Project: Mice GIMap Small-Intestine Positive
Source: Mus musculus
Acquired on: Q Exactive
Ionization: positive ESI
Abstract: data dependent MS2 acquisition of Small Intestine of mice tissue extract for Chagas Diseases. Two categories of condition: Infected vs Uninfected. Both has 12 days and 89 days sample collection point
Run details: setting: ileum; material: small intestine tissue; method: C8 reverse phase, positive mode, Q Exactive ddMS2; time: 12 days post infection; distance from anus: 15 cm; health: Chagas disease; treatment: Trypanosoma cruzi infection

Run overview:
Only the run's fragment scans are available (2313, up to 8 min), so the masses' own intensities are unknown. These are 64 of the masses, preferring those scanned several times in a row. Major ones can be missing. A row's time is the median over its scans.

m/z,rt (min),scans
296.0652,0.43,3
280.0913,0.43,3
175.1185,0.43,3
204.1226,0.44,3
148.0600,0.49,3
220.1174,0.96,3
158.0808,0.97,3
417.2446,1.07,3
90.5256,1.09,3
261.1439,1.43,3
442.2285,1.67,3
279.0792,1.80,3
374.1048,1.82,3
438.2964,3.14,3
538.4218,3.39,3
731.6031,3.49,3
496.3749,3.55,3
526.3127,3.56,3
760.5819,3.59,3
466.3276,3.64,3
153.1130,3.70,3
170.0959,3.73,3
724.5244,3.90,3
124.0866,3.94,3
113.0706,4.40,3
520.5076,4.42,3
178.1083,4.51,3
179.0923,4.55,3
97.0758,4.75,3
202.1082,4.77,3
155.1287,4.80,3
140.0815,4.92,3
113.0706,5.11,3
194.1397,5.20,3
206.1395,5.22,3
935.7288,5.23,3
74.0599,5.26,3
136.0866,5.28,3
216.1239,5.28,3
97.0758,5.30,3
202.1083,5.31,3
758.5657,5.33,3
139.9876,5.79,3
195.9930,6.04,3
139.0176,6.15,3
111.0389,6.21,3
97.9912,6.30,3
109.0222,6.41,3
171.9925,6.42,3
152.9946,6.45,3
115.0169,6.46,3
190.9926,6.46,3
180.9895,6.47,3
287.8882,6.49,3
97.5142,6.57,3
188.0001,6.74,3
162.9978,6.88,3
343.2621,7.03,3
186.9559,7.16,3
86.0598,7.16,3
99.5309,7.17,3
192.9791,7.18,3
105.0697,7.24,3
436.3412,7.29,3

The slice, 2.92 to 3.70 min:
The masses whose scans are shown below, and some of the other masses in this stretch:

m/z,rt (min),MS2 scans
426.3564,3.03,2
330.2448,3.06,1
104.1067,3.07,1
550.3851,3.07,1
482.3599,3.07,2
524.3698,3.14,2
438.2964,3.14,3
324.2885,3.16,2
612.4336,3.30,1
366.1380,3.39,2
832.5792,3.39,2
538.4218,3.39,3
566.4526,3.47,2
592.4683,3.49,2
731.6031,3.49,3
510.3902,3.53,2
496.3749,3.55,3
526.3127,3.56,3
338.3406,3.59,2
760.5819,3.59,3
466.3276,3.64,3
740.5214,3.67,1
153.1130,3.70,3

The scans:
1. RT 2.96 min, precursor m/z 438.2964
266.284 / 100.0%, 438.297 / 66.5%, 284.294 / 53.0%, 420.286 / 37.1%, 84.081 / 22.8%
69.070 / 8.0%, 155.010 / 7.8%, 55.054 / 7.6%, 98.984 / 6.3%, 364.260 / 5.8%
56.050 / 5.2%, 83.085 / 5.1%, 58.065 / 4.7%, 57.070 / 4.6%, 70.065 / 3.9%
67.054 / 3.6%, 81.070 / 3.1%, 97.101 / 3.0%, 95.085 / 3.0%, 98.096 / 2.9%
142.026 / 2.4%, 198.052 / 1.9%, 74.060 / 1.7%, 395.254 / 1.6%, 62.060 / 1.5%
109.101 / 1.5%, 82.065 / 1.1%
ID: [M+H]+ of LPE O-16:1, C21H44NO6P; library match, given at the level the spectrum supports.
Annotated peaks:
  81.070 C6H9+
  83.085 C6H11+
  84.081 C5H10N+
  95.085 C7H11+
  97.101 C7H13+
  98.096 C6H12N+
  98.984 H4O4P+
  142.026 C2H9NO4P+
  155.010 C3H8O5P+
  198.052 C5H13NO5P+
  266.284 C18H36N+
  284.294 C18H38NO+
  364.260 C18H39NO4P+ (C3H6O2 lost)
  420.286 C21H43NO5P+ (H2O lost)
  438.297 precursor

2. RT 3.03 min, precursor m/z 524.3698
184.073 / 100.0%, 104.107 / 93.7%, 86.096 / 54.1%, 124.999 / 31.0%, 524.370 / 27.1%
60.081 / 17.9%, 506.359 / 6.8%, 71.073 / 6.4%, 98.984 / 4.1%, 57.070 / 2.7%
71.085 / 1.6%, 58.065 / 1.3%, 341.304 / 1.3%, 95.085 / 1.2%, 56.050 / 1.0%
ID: Fragments are those of a lysophosphatidylcholine. Mass fits LPC 18:0, C26H54NO7P, as [M+H]+.
Annotated peaks:
  60.081 C3H10N+
  86.096 C5H12N+
  98.984 H4O4P+
  104.107 C5H14NO+
  124.999 C2H6O4P+
  184.073 C5H15NO4P+
  506.359 C26H53NO6P+ (H2O lost)
  524.370 precursor

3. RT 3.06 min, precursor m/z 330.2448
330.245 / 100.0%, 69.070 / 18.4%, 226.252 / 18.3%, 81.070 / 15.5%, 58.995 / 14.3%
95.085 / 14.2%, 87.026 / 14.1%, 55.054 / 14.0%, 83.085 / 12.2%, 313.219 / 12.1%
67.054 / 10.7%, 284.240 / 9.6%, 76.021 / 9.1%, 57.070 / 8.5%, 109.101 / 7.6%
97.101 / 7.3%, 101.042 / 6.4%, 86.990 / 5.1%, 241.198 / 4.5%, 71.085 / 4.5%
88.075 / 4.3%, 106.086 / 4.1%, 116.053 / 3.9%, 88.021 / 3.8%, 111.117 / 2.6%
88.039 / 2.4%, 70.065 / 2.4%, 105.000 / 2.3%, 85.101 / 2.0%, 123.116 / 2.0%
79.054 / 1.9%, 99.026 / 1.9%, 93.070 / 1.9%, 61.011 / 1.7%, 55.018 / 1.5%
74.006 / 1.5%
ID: Ion C18H36NO2S+, likely [M+H]+ of C18H35NO2S; structure open. (p = 0.97). Likely class: Carboxylic acids and derivatives.
Annotated peaks:
  55.018 C3H3O+
  55.054 C4H7+
  57.070 C4H9+
  58.995 C2H3S+
  61.011 C2H5S+
  67.054 C5H7+
  69.070 C5H9+
  70.065 C4H8N+
  71.085 C5H11+
  74.006 C2H4NS+
  76.021 C2H6NS+
  79.054 C6H7+
  81.070 C6H9+
  83.085 C6H11+
  85.101 C6H13+
  86.990 C3H3OS+
  87.026 C4H7S+
  88.021 C3H6NS+
  88.039 C3H6NO2+
  88.075 C4H10NO+
  93.070 C7H9+
  95.085 C7H11+
  97.101 C7H13+
  99.026 C5H7S+
  101.042 C5H9S+
  105.000 C3H5O2S+
  106.086 C4H12NO2+
  109.101 C8H13+
  111.117 C8H15+
  116.053 C5H10NS+
  123.116 C9H15+
  226.252 C15H32N+
  241.198 C15H29S+ (C3H7NO2 lost)
  284.240 C17H34NS+ (CH2O2 lost)
  313.219 C18H33O2S+ (NH3 lost)
  330.245 precursor
Structure candidates for C18H35NO2S [M+H]+, most likely first:
  CCCCCCCCCCCCCCC1NC(C(=O)O)CS1 (in silico), p=21%
  none of these, p=79%

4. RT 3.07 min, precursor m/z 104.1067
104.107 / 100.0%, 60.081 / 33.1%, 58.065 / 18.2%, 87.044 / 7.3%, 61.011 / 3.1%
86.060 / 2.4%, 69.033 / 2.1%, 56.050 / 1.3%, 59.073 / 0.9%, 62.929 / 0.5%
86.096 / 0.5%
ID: The ion is C5H14NO+. (p = 1.00). Likely class: Organonitrogen compounds. May be an in-source fragment.
Annotated peaks:
  56.050 C3H6N+
  58.065 C3H8N+ (C2H6O lost)
  60.081 C3H10N+ (C2H4O lost)
  104.107 precursor

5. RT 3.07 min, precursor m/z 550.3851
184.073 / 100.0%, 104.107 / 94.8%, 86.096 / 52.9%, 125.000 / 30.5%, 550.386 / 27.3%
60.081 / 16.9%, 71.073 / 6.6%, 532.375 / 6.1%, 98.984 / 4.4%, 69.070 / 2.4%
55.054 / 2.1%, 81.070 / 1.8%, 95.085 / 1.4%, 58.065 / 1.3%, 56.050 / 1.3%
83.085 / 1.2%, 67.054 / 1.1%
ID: Level 3: LPC 20:1 | C28H56NO7P | [M+H]+.
Annotated peaks:
  60.081 C3H10N+
  86.096 C5H12N+
  98.984 H4O4P+
  104.107 C5H14NO+
  125.000 C2H6O4P+
  184.073 C5H15NO4P+
  532.375 C28H55NO6P+ (H2O lost)
  550.386 precursor

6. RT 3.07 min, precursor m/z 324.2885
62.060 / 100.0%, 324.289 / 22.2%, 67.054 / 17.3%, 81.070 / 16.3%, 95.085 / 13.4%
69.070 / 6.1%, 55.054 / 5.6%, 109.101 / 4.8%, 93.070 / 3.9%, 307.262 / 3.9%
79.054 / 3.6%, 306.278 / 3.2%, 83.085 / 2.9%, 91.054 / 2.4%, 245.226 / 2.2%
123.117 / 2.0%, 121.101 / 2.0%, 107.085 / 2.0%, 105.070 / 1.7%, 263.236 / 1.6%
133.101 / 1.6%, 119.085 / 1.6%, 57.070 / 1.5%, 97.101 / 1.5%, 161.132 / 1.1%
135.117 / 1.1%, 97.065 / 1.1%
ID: Lipid NAE 18:2 (C20H37NO2, [M+H]+); chains and positions are not fixed. (p = 0.99).
Annotated peaks:
  55.054 C4H7+
  62.060 C2H8NO+
  67.054 C5H7+
  69.070 C5H9+
  81.070 C6H9+
  95.085 C7H11+
  109.101 C8H13+
  324.289 precursor

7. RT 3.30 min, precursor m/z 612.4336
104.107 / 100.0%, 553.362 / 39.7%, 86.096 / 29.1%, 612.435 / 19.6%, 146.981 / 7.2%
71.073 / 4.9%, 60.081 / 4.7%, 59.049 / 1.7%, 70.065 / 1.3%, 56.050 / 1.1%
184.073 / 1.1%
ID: The ion is C32H64NNaO6P+. This ion alone may not settle the call. (p = 0.95).
Annotated peaks:
  60.081 C3H10N+
  86.096 C5H12N+
  104.107 C5H14NO+
  146.981 C2H5NaO4P+
  553.362 C29H55NaO6P+ (C3H9N lost)
  612.435 precursor

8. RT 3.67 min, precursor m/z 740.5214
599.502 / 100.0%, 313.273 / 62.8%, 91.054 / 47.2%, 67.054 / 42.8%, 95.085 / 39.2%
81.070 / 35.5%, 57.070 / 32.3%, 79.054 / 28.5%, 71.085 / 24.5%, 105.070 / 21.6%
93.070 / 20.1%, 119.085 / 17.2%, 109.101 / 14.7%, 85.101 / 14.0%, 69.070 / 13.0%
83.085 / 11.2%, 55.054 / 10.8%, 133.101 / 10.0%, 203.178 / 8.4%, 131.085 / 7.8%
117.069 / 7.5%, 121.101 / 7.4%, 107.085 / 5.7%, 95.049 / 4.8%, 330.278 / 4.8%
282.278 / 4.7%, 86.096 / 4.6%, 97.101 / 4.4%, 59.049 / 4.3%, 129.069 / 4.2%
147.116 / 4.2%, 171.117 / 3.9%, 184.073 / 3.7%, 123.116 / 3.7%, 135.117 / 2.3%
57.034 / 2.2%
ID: PE 36:4, C41H74NO8P, [M+H]+; phosphatidylethanolamine by its class-specific fragments. Sum composition; the individual chains are not resolved.
Annotated peaks:
  55.054 C4H7+
  57.070 C4H9+
  59.049 C3H7O+
  67.054 C5H7+
  69.070 C5H9+
  71.085 C5H11+
  79.054 C6H7+
  81.070 C6H9+
  83.085 C6H11+
  85.101 C6H13+
  91.054 C7H7+
  93.070 C7H9+
  95.049 C6H7O+
  95.085 C7H11+
  97.101 C7H13+
  105.070 C8H9+
  107.085 C8H11+
  109.101 C8H13+
  117.069 C9H9+
  119.085 C9H11+
  121.101 C9H13+
  129.069 C10H9+
  131.085 C10H11+
  133.101 C10H13+
  147.116 C11H15+
  203.178 C15H23+
  282.278 C18H36NO+
  313.273 C19H37O3+
  330.278 C22H36NO+
  599.502 C39H67O4+

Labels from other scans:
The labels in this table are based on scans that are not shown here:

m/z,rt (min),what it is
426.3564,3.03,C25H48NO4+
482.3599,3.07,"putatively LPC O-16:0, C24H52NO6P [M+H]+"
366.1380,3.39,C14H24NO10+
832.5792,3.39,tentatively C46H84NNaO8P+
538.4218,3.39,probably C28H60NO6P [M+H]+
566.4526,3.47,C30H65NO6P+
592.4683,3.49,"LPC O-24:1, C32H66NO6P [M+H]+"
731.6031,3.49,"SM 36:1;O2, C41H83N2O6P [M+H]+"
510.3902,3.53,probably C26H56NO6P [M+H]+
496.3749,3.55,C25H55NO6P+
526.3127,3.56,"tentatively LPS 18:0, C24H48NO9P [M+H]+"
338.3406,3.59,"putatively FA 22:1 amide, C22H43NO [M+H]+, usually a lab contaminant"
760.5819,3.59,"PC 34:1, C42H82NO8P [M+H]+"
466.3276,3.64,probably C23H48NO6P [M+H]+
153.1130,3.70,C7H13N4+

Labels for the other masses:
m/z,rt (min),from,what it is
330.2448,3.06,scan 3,probably C18H35NO2S [M+H]+
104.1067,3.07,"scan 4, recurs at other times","C5H14NO+ (perhaps background, or a peak's tail)"
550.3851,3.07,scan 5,"LPC 20:1, C28H56NO7P [M+H]+"
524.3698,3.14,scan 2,"LPC 18:0, C26H54NO7P [M+H]+"
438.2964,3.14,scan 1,"putatively LPE O-16:1, C21H44NO6P [M+H]+"
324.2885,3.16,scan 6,"NAE 18:2, C20H37NO2 [M+H]+"
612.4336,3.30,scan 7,probably C32H64NNaO6P+
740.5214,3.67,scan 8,"PE 36:4, C41H74NO8P [M+H]+"